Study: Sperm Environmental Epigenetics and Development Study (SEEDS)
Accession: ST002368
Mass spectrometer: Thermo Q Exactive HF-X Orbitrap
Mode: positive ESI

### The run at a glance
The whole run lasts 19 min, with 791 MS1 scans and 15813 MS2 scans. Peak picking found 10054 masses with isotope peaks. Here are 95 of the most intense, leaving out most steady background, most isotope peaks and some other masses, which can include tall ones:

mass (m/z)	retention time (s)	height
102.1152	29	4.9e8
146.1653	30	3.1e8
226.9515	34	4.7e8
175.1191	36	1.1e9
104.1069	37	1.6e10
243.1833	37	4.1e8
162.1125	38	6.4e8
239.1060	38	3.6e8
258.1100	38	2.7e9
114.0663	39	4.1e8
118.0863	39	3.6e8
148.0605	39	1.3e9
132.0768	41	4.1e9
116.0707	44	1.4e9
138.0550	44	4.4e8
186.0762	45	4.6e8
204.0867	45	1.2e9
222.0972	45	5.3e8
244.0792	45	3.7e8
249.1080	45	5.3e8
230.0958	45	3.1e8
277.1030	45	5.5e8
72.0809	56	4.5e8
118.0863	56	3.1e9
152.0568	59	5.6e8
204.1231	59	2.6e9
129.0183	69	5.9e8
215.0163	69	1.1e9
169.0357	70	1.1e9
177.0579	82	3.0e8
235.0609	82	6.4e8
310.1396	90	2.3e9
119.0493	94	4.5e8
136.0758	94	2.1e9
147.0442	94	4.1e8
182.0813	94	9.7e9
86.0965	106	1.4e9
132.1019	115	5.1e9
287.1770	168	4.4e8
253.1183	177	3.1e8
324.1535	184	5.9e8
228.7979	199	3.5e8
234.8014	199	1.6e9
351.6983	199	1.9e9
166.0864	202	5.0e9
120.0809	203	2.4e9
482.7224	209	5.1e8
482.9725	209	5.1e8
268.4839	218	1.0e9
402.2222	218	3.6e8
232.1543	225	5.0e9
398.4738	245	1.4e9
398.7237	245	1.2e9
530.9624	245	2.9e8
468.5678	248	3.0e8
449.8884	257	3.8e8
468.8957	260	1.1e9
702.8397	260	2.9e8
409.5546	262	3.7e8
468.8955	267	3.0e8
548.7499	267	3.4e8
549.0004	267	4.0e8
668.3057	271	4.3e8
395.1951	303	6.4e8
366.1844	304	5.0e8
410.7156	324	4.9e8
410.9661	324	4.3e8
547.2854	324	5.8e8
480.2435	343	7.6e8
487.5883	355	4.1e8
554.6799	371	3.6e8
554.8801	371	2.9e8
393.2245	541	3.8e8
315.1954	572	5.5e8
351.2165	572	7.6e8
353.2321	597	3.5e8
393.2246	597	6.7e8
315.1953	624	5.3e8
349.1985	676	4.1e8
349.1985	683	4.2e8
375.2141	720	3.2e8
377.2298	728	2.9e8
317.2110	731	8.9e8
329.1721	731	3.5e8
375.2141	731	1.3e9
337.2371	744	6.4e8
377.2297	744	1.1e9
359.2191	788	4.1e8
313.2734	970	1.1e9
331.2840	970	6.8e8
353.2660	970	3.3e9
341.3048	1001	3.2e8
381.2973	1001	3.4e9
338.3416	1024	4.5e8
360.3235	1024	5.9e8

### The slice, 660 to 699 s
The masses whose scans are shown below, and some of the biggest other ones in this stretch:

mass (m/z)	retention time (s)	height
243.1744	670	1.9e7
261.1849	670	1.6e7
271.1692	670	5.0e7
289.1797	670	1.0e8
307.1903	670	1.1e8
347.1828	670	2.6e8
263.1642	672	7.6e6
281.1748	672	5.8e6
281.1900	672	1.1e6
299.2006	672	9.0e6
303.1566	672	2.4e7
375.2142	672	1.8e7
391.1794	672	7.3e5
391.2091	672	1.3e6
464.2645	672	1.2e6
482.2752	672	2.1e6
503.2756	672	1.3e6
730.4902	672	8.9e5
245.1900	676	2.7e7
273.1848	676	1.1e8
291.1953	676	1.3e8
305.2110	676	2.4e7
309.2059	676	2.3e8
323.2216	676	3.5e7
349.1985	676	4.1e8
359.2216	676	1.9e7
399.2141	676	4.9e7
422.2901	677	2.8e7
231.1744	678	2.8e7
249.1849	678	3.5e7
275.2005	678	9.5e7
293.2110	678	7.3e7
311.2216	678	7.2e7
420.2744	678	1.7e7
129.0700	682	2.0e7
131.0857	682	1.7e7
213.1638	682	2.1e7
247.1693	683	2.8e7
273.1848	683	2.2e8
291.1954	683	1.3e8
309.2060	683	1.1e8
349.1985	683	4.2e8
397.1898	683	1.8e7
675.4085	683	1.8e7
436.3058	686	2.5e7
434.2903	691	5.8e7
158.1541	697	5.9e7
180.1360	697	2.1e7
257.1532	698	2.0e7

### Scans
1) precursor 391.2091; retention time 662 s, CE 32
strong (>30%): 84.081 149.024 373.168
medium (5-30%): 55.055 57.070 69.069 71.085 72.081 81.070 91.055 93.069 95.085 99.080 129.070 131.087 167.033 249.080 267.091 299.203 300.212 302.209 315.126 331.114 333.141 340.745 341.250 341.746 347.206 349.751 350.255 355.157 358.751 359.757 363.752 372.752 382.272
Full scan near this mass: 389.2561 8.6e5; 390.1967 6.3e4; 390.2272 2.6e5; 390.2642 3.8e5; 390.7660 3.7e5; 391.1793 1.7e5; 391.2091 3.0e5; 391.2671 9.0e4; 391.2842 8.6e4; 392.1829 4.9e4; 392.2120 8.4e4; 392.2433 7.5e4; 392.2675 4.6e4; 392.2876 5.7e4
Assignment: Small ions: 129.070 C10H9+, 95.085 C7H11+, 93.069 C7H9+, 91.055 C7H7+, 84.081 C5H10N+, 81.070 C6H9+, 72.081 C4H10N+, 69.069 C5H9+, 57.070 C4H9+, 55.055 C4H7+. Commonly read as 84.081 (lysine or pipecolate immonium), though other structures fit. The spectrum may be mixed.

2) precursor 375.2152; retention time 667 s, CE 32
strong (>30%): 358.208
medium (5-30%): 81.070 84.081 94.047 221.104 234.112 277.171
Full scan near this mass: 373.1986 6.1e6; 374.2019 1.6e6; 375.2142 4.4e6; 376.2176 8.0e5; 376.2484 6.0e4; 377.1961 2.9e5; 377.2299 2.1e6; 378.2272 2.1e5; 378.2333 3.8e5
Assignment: Small ions: 84.081 C5H10N+, 81.070 C6H9+. Commonly read as 84.081 (lysine or pipecolate immonium), though other structures fit.

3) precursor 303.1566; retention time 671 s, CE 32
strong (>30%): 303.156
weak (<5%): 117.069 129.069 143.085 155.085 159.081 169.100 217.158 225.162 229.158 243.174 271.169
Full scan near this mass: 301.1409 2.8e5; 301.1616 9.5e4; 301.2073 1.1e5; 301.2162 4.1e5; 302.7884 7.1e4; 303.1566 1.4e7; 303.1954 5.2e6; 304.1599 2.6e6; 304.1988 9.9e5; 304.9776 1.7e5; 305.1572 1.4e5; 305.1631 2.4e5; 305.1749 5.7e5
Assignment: Tentative composition C16H24NaO4+.

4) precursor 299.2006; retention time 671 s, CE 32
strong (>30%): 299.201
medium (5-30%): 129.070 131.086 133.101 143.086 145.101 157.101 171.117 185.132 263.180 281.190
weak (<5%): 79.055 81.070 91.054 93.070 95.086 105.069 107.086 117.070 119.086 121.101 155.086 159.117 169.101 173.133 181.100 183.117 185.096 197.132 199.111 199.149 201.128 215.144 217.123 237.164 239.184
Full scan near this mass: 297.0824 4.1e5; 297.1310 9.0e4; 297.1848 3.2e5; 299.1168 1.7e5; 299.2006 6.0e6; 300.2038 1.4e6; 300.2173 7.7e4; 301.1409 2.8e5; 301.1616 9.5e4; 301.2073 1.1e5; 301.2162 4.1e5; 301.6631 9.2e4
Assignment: The ion is C20H27O2+. Confidence 1.00.
Assigned peaks:
m/z 299.201 C20H27O2+ (precursor)
m/z 281.190 C20H25O+ loss of H2O
m/z 263.180 C20H23+ loss of 2 H2O
m/z 237.164 C18H21+ loss of C2H6O2
m/z 217.123 C14H17O2+ loss of C6H10
m/z 215.144 C15H19O+ loss of C5H8O
m/z 201.128 C14H17O+ loss of C6H10O
m/z 199.149 C15H19+ loss of C5H8O2
m/z 199.111 C14H15O+ loss of C6H12O
m/z 197.132 C15H17+ loss of C5H10O2
m/z 185.132 C14H17+ loss of C6H10O2
m/z 185.096 C13H13O+ loss of C7H14O
m/z 183.117 C14H15+ loss of C6H12O2
m/z 173.133 C13H17+ loss of C7H10O2
m/z 171.117 C13H15+ loss of C7H12O2
m/z 169.101 C13H13+ loss of C7H14O2
m/z 159.117 C12H15+ loss of C8H12O2
m/z 157.101 C12H13+ loss of C8H14O2
m/z 155.086 C12H11+ loss of C8H16O2
m/z 145.101 C11H13+ loss of C9H14O2
m/z 143.086 C11H11+ loss of C9H16O2
m/z 133.101 C10H13+ loss of C10H14O2
m/z 131.086 C10H11+ loss of C10H16O2
m/z 129.070 C10H9+ loss of C10H18O2
m/z 121.101 C9H13+ loss of C11H14O2
m/z 119.086 C9H11+ loss of C11H16O2
m/z 117.070 C9H9+ loss of C11H18O2
m/z 107.086 C8H11+ loss of C12H16O2
m/z 105.069 C8H9+ loss of C12H18O2
m/z 95.086 C7H11+
m/z 93.070 C7H9+
m/z 91.054 C7H7+
m/z 81.070 C6H9+
m/z 79.055 C6H7+

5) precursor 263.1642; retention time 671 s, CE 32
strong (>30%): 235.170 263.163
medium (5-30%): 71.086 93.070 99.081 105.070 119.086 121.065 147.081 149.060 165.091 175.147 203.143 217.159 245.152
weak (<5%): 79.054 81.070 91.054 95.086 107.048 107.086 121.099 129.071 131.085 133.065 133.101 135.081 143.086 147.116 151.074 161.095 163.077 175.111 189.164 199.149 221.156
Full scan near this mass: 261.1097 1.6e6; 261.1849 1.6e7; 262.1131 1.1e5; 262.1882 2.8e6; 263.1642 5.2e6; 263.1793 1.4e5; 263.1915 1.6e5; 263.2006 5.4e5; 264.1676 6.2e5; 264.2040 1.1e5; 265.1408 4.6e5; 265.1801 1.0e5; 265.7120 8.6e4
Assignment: The ion is C16H23O3+. Confidence 1.00.
Assigned peaks:
m/z 263.163 C16H23O3+ (precursor)
m/z 235.170 C15H23O2+ loss of CO
m/z 217.159 C15H21O+ loss of CH2O2
m/z 203.143 C14H19O+ loss of C2H4O2
m/z 189.164 C14H21+ loss of C2H2O3
m/z 165.091 C10H13O2+ loss of C6H10O
m/z 161.095 C11H13O+ loss of C5H10O2
m/z 149.060 C9H9O2+ loss of C7H14O
m/z 147.116 C11H15+ loss of C5H8O3
m/z 147.081 C10H11O+ loss of C6H12O2
m/z 143.086 C11H11+ loss of C5H12O3
m/z 135.081 C9H11O+ loss of C7H12O2
m/z 133.101 C10H13+ loss of C6H10O3
m/z 133.065 C9H9O+ loss of C7H14O2
m/z 131.085 C10H11+ loss of C6H12O3
m/z 129.071 C10H9+ loss of C6H14O3
m/z 121.065 C8H9O+ loss of C8H14O2
m/z 119.086 C9H11+ loss of C7H12O3
m/z 107.086 C8H11+ loss of C8H12O3
m/z 107.048 C7H7O+ loss of C9H16O2
m/z 105.070 C8H9+ loss of C8H14O3
m/z 99.081 C6H11O+ loss of C10H12O2
m/z 95.086 C7H11+ loss of C9H12O3
m/z 93.070 C7H9+ loss of C9H14O3
m/z 91.054 C7H7+ loss of C9H16O3
m/z 81.070 C6H9+ loss of C10H14O3
m/z 79.054 C6H7+ loss of C10H16O3
m/z 71.086 C5H11+ loss of C11H12O3

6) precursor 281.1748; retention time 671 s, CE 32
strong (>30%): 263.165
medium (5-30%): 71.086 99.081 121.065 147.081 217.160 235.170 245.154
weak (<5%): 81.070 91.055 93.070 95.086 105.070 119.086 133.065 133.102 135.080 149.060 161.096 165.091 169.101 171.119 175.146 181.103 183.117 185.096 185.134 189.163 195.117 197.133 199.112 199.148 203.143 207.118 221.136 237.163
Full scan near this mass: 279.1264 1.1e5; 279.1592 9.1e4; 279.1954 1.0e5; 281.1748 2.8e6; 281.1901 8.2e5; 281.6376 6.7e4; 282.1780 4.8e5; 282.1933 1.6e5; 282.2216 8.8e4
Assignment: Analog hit: 9a-hydroxy-3,4a,5-trimethyl-5,6,7,8,8a,9-hexahydro-4H-benzo[f][1]benzofuran-2-one | CC1=C2CC3(C)C(C)CCCC3CC2(O)OC1=O | [M+H]+ | delta +30.0106 | +CH2O. Ion C16H25O4+, neutral C16H24O4. The scaffold is a hypothesis.
Assigned peaks:
m/z 263.165 C16H23O3+ loss of H2O
m/z 245.154 C16H21O2+ loss of 2 H2O
m/z 235.170 C15H23O2+ loss of CH2O2
m/z 217.160 C15H21O+ loss of CH2O2 + H2O
m/z 197.133 C15H17+
m/z 165.091 C10H13O2+ loss of C6H12O2
m/z 161.096 C11H13O+ loss of C5H12O3
m/z 149.060 C9H9O2+ loss of C7H16O2
m/z 147.081 C10H11O+ loss of C6H14O3
m/z 135.080 C9H11O+ loss of C7H14O3
m/z 133.102 C10H13+ loss of C6H12O4
m/z 121.065 C8H9O+ loss of C8H16O3
m/z 119.086 C9H11+ loss of C7H14O4
m/z 105.070 C8H9+ loss of C8H16O4
m/z 99.081 C6H11O+ loss of C10H14O3
m/z 95.086 C7H11+ loss of C9H14O4
m/z 93.070 C7H9+ loss of C9H16O4
m/z 91.055 C7H7+ loss of C9H18O4
m/z 81.070 C6H9+

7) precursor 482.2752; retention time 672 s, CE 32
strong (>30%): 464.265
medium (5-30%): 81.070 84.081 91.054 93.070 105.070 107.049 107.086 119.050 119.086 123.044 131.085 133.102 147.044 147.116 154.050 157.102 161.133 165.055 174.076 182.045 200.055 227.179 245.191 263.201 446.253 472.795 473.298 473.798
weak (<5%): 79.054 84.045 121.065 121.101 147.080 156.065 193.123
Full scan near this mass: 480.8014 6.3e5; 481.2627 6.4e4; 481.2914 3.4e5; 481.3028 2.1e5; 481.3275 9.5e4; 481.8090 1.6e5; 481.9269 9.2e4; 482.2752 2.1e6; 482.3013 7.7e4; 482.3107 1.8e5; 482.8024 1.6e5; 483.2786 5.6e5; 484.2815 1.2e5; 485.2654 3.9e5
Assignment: The ion is C25H40NO8+. Confidence 0.97.
Assigned peaks:
m/z 464.265 C25H38NO7+ loss of H2O
m/z 446.253 C25H36NO6+ loss of 2 H2O
m/z 263.201 C17H27O2+
m/z 200.055 C8H10NO5+
m/z 193.123 C12H17O2+
m/z 182.045 C8H8NO4+
m/z 174.076 C7H12NO4+
m/z 165.055 C9H9O3+
m/z 161.133 C12H17+
m/z 157.102 C12H13+
m/z 156.065 C7H10NO3+
m/z 154.050 C7H8NO3+
m/z 147.116 C11H15+
m/z 147.080 C10H11O+
m/z 147.044 C9H7O2+
m/z 133.102 C10H13+
m/z 131.085 C10H11+
m/z 123.044 C7H7O2+
m/z 121.101 C9H13+
m/z 121.065 C8H9O+
m/z 119.086 C9H11+
m/z 119.050 C8H7O+
m/z 107.086 C8H11+
m/z 107.049 C7H7O+
m/z 105.070 C8H9+
m/z 93.070 C7H9+
m/z 91.054 C7H7+
m/z 84.081 C5H10N+
m/z 84.045 C4H6NO+
m/z 81.070 C6H9+
m/z 79.054 C6H7+

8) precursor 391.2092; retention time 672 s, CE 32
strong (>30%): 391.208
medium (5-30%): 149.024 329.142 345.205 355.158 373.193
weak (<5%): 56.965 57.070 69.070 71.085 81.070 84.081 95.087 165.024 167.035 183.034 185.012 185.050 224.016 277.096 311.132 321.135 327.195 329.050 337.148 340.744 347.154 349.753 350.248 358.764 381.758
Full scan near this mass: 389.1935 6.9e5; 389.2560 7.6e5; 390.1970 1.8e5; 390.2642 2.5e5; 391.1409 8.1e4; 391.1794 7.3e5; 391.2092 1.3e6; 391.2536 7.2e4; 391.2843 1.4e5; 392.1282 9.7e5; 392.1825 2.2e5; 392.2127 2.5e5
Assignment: Tentative composition C20H32NaO6+.

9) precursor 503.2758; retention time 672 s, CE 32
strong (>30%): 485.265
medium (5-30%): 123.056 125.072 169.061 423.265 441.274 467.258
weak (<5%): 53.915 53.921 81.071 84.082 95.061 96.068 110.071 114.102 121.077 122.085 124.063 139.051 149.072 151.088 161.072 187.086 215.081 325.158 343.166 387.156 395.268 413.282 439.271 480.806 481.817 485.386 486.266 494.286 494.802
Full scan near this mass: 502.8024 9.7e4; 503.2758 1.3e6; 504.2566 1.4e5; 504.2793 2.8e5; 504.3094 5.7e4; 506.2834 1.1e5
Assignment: Neutral losses: H2O to 485.265. Small ions: 169.061 C7H9N2O3+, 125.072 C6H9N2O+.

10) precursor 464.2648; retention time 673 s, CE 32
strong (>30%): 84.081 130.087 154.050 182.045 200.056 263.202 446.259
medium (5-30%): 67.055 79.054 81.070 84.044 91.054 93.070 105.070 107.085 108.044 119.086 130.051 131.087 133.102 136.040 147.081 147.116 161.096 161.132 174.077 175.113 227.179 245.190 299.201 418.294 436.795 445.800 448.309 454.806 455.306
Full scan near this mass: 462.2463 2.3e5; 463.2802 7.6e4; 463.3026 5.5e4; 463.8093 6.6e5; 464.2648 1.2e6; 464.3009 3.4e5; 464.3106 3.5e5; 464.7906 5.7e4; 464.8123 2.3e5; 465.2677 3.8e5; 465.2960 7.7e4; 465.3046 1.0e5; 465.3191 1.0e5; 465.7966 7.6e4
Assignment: Elutes with scan 7, which has this ion among its fragments, so it may be a piece broken off in the ion source. Without that clue: The ion is C25H38NO7+. Confidence 0.97.
Assigned peaks:
m/z 299.201 C20H27O2+ loss of C5H11NO5
m/z 263.202 C17H27O2+
m/z 245.190 C17H25O+
m/z 227.179 C17H23+
m/z 200.056 C8H10NO5+
m/z 182.045 C8H8NO4+
m/z 175.113 C12H15O+
m/z 174.077 C7H12NO4+
m/z 161.132 C12H17+
m/z 161.096 C11H13O+
m/z 154.050 C7H8NO3+
m/z 147.116 C11H15+
m/z 147.081 C10H11O+
m/z 136.040 C7H6NO2+
m/z 133.102 C10H13+
m/z 130.087 C6H12NO2+
m/z 119.086 C9H11+
m/z 108.044 C6H6NO+
m/z 107.085 C8H11+
m/z 105.070 C8H9+
m/z 93.070 C7H9+
m/z 91.054 C7H7+
m/z 84.081 C5H10N+
m/z 84.044 C4H6NO+
m/z 81.070 C6H9+
m/z 79.054 C6H7+
m/z 67.055 C5H7+

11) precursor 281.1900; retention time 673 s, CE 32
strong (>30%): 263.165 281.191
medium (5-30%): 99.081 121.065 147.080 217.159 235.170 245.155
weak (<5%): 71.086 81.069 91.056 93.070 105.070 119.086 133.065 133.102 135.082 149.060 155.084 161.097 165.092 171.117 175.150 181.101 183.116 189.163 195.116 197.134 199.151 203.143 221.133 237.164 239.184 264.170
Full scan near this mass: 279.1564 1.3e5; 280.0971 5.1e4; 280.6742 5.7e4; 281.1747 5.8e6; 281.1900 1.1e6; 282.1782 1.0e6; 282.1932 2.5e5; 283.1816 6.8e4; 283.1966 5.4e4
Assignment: The ion is C20H25O+. This scan alone may not settle the call. Much of the strong signal is not assigned to this ion. The spectrum may be mixed.

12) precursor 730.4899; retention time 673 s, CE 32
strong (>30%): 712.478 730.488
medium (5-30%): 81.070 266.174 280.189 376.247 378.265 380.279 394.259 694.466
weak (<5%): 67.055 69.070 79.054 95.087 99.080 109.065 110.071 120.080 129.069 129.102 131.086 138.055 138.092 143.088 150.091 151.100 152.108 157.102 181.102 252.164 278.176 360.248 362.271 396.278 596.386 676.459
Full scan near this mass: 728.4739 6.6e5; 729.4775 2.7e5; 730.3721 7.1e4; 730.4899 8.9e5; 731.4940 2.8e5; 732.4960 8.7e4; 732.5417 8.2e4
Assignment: Small ions: 138.055 C7H8NO2+, 99.080 C6H11O+, 81.070 C6H9+, 69.070 C5H9+.

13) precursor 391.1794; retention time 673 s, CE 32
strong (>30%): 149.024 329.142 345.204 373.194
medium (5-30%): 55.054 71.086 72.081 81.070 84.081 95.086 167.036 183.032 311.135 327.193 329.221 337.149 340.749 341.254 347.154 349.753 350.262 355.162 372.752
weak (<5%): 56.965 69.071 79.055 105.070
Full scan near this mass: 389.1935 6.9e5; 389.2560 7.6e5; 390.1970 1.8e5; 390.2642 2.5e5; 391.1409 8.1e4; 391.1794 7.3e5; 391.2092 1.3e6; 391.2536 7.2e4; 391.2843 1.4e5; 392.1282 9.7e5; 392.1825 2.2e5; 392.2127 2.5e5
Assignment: Small ions: 95.086 C7H11+, 84.081 C5H10N+, 81.070 C6H9+, 72.081 C4H10N+, 71.086 C5H11+, 55.054 C4H7+. Commonly read as 84.081 (lysine or pipecolate immonium), though other structures fit. The spectrum may be mixed.

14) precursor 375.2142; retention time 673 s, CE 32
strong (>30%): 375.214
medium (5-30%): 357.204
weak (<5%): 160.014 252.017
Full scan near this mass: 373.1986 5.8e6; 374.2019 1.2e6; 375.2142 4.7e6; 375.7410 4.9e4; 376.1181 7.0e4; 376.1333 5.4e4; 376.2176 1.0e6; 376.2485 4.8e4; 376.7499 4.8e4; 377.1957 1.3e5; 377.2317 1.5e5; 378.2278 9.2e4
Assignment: [M+Na]+ of C20H32O5; a weak lead is Prostaglandin E2, CCCCCC(O)C=CC1C(O)CC(=O)C1CC=CCCCC(=O)O or something close to it. Confidence 0.52.
Assigned peaks:
m/z 375.214 C20H32NaO5+ (precursor)
m/z 357.204 C20H30NaO4+ loss of H2O
m/z 160.014 C7H5NaO3+•
Chance of each structure for C20H32O5 [M+Na]+:
Prostaglandin E2, CCCCCC(O)C=CC1C(O)CC(=O)C1CC=CCCCC(=O)O: 0.41
PGI2, CCCCCC(O)C=CC1C(O)CC2OC(=CCCCC(=O)O)CC21: 0.20
PGD2 (LMFA03010004), CCCCCC(O)C=CC1C(=O)CC(O)C1CC=CCCCC(=O)O: 0.08
Prostaglandin H2, CCCCCC(O)C=CC1C2CC(OO2)C1CC=CCCCC(=O)O: 0.05
CCCCCC1C(=O)CC(O)C1C=CC(O)CC=CCCCC(=O)O: 0.05
something else: 0.21

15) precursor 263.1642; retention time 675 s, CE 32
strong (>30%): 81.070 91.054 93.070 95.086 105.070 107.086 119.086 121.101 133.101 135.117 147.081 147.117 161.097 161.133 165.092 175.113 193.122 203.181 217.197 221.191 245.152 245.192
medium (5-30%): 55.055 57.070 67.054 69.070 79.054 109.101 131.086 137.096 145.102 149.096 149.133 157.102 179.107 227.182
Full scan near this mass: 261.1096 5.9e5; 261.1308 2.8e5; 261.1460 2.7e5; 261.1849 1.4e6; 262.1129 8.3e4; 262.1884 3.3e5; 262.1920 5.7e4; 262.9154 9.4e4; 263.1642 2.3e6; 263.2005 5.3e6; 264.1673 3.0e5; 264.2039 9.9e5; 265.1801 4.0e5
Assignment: Comes out with scan 6, and the two masses fit one molecule, C16H24O4, as [M+H]+ there and [M+H-H2O]+ here. That would make the ion C16H23O3+.
Assigned peaks:
m/z 193.122 C12H17O2+ loss of C4H6O
m/z 179.107 C11H15O2+ loss of C5H8O
m/z 175.113 C12H15O+ loss of C4H8O2
m/z 165.092 C10H13O2+ loss of C6H10O
m/z 161.133 C12H17+ loss of C4H6O3
m/z 161.097 C11H13O+ loss of C5H10O2
m/z 157.102 C12H13+ loss of C4H10O3
m/z 149.133 C11H17+ loss of C5H6O3
m/z 149.096 C10H13O+ loss of C6H10O2
m/z 147.117 C11H15+ loss of C5H8O3
m/z 147.081 C10H11O+ loss of C6H12O2
m/z 145.102 C11H13+ loss of C5H10O3
m/z 137.096 C9H13O+ loss of C7H10O2
m/z 135.117 C10H15+ loss of C6H8O3
m/z 133.101 C10H13+ loss of C6H10O3
m/z 131.086 C10H11+ loss of C6H12O3
m/z 121.101 C9H13+ loss of C7H10O3
m/z 119.086 C9H11+ loss of C7H12O3
m/z 109.101 C8H13+ loss of C8H10O3
m/z 107.086 C8H11+ loss of C8H12O3
m/z 105.070 C8H9+ loss of C8H14O3
m/z 95.086 C7H11+ loss of C9H12O3
m/z 93.070 C7H9+ loss of C9H14O3
m/z 91.054 C7H7+ loss of C9H16O3
m/z 81.070 C6H9+ loss of C10H14O3
m/z 79.054 C6H7+ loss of C10H16O3
m/z 69.070 C5H9+ loss of C11H14O3
m/z 67.054 C5H7+ loss of C11H16O3
m/z 57.070 C4H9+
m/z 55.055 C4H7+

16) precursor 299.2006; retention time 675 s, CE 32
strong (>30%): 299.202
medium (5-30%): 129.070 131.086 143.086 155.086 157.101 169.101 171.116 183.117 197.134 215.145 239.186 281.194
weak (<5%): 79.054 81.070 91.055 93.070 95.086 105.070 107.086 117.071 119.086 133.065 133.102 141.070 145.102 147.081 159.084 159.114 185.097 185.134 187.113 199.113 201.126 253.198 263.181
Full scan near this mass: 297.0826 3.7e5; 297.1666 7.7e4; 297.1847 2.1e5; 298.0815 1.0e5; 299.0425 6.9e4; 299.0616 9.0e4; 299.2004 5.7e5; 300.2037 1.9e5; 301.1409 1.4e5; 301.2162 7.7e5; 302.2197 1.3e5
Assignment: The ion is C20H27O2+. Confidence 1.00.
Assigned peaks:
m/z 299.202 C20H27O2+ (precursor)
m/z 199.113 C14H15O+ loss of C6H12O
m/z 187.113 C13H15O+ loss of C7H12O
m/z 185.134 C14H17+ loss of C6H10O2
m/z 185.097 C13H13O+ loss of C7H14O
m/z 183.117 C14H15+ loss of C6H12O2
m/z 169.101 C13H13+ loss of C7H14O2
m/z 157.101 C12H13+ loss of C8H14O2
m/z 155.086 C12H11+ loss of C8H16O2
m/z 147.081 C10H11O+ loss of C10H16O
m/z 143.086 C11H11+ loss of C9H16O2
m/z 141.070 C11H9+ loss of C9H18O2
m/z 133.102 C10H13+ loss of C10H14O2
m/z 133.065 C9H9O+ loss of C11H18O
m/z 131.086 C10H11+ loss of C10H16O2
m/z 129.070 C10H9+ loss of C10H18O2
m/z 119.086 C9H11+ loss of C11H16O2
m/z 117.071 C9H9+ loss of C11H18O2
m/z 107.086 C8H11+ loss of C12H16O2
m/z 105.070 C8H9+ loss of C12H18O2
m/z 95.086 C7H11+
m/z 93.070 C7H9+
m/z 91.055 C7H7+
m/z 81.070 C6H9+
m/z 79.054 C6H7+

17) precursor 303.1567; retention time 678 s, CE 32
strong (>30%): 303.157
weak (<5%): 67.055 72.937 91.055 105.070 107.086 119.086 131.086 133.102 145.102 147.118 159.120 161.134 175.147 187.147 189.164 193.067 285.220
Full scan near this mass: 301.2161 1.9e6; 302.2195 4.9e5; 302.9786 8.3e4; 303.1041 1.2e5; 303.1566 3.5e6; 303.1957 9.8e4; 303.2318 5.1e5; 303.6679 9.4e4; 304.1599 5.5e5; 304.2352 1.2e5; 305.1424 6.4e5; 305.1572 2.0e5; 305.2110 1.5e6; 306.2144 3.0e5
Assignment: Elutes with scan 6, and the two masses fit one molecule, C16H24O4, as [M+H]+ there and [M+Na]+ here. The ion is then C16H24NaO4+.
Assigned peaks:
m/z 303.157 C16H24NaO4+ (precursor)
m/z 189.164 C14H21+ loss of C2H3NaO4
m/z 161.134 C12H17+ loss of C4H7NaO4
m/z 147.118 C11H15+ loss of C5H9NaO4
m/z 145.102 C11H13+ loss of C5H11NaO4
m/z 133.102 C10H13+ loss of C6H11NaO4
m/z 131.086 C10H11+ loss of C6H13NaO4
m/z 119.086 C9H11+ loss of C7H13NaO4
m/z 107.086 C8H11+ loss of C8H13NaO4
m/z 105.070 C8H9+ loss of C8H15NaO4
m/z 91.055 C7H7+
m/z 67.055 C5H7+

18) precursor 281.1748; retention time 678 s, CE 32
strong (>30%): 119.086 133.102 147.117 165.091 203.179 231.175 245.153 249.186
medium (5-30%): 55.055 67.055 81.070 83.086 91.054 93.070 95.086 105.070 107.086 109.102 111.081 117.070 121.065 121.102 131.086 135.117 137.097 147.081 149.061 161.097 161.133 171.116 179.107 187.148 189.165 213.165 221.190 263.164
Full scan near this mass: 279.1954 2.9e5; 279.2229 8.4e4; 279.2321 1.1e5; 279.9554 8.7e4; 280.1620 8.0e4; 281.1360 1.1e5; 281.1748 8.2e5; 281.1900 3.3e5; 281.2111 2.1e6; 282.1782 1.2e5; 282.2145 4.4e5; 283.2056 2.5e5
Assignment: Ion C16H25O4+, likely [M+H]+ of C16H24O4; structure open. Confidence 0.83. The spectrum may be mixed.
Assigned peaks:
m/z 263.164 C16H23O3+ loss of H2O
m/z 245.153 C16H21O2+ loss of 2 H2O
m/z 203.179 C15H23+ loss of CH2O4
m/z 189.165 C14H21+ loss of C2H4O4
m/z 187.148 C14H19+ loss of C2H6O4
m/z 179.107 C11H15O2+ loss of C5H10O2
m/z 171.116 C13H15+
m/z 165.091 C10H13O2+ loss of C6H12O2
m/z 161.133 C12H17+ loss of C4H8O4
m/z 161.097 C11H13O+ loss of C5H12O3
m/z 149.061 C9H9O2+ loss of C7H16O2
m/z 147.117 C11H15+ loss of C5H10O4
m/z 147.081 C10H11O+ loss of C6H14O3
m/z 137.097 C9H13O+ loss of C7H12O3
m/z 135.117 C10H15+ loss of C6H10O4
m/z 133.102 C10H13+ loss of C6H12O4
m/z 131.086 C10H11+ loss of C6H14O4
m/z 121.102 C9H13+ loss of C7H12O4
m/z 121.065 C8H9O+ loss of C8H16O3
m/z 119.086 C9H11+ loss of C7H14O4
m/z 117.070 C9H9+ loss of C7H16O4
m/z 111.081 C7H11O+ loss of C9H14O3
m/z 109.102 C8H13+ loss of C8H12O4
m/z 107.086 C8H11+ loss of C8H14O4
m/z 105.070 C8H9+ loss of C8H16O4
m/z 95.086 C7H11+ loss of C9H14O4
m/z 93.070 C7H9+ loss of C9H16O4
m/z 91.054 C7H7+ loss of C9H18O4
m/z 83.086 C6H11+ loss of C10H14O4
m/z 81.070 C6H9+
m/z 67.055 C5H7+
m/z 55.055 C4H7+

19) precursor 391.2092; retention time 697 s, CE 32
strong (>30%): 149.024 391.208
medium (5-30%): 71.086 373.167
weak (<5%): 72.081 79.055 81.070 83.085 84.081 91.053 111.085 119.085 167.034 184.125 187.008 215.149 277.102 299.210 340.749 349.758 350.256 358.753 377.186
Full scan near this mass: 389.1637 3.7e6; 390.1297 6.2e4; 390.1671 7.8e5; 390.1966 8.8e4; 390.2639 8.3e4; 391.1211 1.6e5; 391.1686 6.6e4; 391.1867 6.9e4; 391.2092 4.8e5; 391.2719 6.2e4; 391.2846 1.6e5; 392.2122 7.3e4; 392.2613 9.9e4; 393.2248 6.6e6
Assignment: Small ions: 84.081 C5H10N+, 81.070 C6H9+, 72.081 C4H10N+, 71.086 C5H11+. Commonly read as 84.081 (lysine or pipecolate immonium), though other structures fit. The spectrum may be mixed.

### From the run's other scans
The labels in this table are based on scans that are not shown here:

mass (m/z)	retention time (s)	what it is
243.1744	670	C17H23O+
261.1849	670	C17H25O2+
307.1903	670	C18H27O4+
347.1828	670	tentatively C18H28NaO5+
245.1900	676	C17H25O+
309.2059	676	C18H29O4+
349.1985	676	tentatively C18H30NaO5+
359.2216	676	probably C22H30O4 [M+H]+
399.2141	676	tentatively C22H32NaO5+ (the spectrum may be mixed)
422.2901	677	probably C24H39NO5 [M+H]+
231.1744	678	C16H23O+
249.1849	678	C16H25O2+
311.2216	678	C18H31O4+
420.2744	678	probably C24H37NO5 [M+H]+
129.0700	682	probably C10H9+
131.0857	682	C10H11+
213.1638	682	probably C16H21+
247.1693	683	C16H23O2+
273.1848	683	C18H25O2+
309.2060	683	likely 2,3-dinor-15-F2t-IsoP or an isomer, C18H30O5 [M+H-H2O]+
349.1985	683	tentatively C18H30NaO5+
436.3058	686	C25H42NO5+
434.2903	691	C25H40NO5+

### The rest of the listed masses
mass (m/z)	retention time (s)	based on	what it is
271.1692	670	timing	probably [M+H-2H2O]+ of the molecule that gives 307.1903 (C18H26O4)
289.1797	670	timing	probably [M+H-H2O]+ of the molecule that gives 307.1903 (C18H26O4)
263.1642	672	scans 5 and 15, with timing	probably [M+H-H2O]+ of the molecule that gives 281.1748 (C16H24O4)
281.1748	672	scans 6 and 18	probably C16H24O4 [M+H]+
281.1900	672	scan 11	probably C20H25O+ (the spectrum may be mixed)
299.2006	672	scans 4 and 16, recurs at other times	C20H27O2+ (perhaps background, or a peak's tail)
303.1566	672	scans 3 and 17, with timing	probably [M+Na]+ of the molecule that gives 281.1748 (C16H24O4)
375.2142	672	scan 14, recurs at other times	tentatively Prostaglandin E2 or an isomer, C20H32O5 [M+Na]+ (perhaps background, or a peak's tail)
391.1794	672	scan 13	unassigned
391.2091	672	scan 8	tentatively C20H32NaO6+
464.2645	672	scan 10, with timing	C25H38NO7+, probably an in-source fragment of the molecule that gives 482.2752 (C25H40NO8+)
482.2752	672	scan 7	C25H40NO8+
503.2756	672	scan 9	unassigned
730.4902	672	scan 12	unassigned
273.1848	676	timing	probably [M+H-2H2O]+ of the molecule that gives 309.2059 (C18H28O4)
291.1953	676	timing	probably [M+H-H2O]+ of the molecule that gives 309.2059 (C18H28O4)
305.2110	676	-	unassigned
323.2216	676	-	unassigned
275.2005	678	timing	probably [M+H-2H2O]+ of the molecule that gives 311.2216 (C18H30O4)
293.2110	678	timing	probably [M+H-H2O]+ of the molecule that gives 311.2216 (C18H30O4)
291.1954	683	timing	probably [M+H-2H2O]+ of the molecule that gives 309.2060 (likely 2,3-dinor-15-F2t-IsoP or an isomer)
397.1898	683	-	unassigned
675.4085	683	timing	probably [2M+Na]+ of the molecule that gives 309.2060 (likely 2,3-dinor-15-F2t-IsoP or an isomer)
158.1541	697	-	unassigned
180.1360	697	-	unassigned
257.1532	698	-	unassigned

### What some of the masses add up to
- At 670 s, 3 masses probably come from one molecule, C18H26O4: 307.1903 [M+H]+, 289.1797 [M+H-H2O]+ and 271.1692 [M+H-2H2O]+.
- At 672 s, 3 masses probably come from one molecule, C16H24O4: 281.1748 [M+H]+, 303.1566 [M+Na]+ and 263.1642 [M+H-H2O]+.
- At 676 s, 3 masses probably come from one molecule, C18H28O4: 309.2059 [M+H]+, 291.1953 [M+H-H2O]+ and 273.1848 [M+H-2H2O]+.
- At 678 s, 3 masses probably come from one molecule, C18H30O4: 311.2216 [M+H]+, 293.2110 [M+H-H2O]+ and 275.2005 [M+H-2H2O]+.
- At 683 s, 3 masses probably come from one molecule, likely 2,3-dinor-15-F2t-IsoP or an isomer (C18H30O5): 309.2060 [M+H-H2O]+, 291.1954 [M+H-2H2O]+ and 675.4085 [2M+Na]+.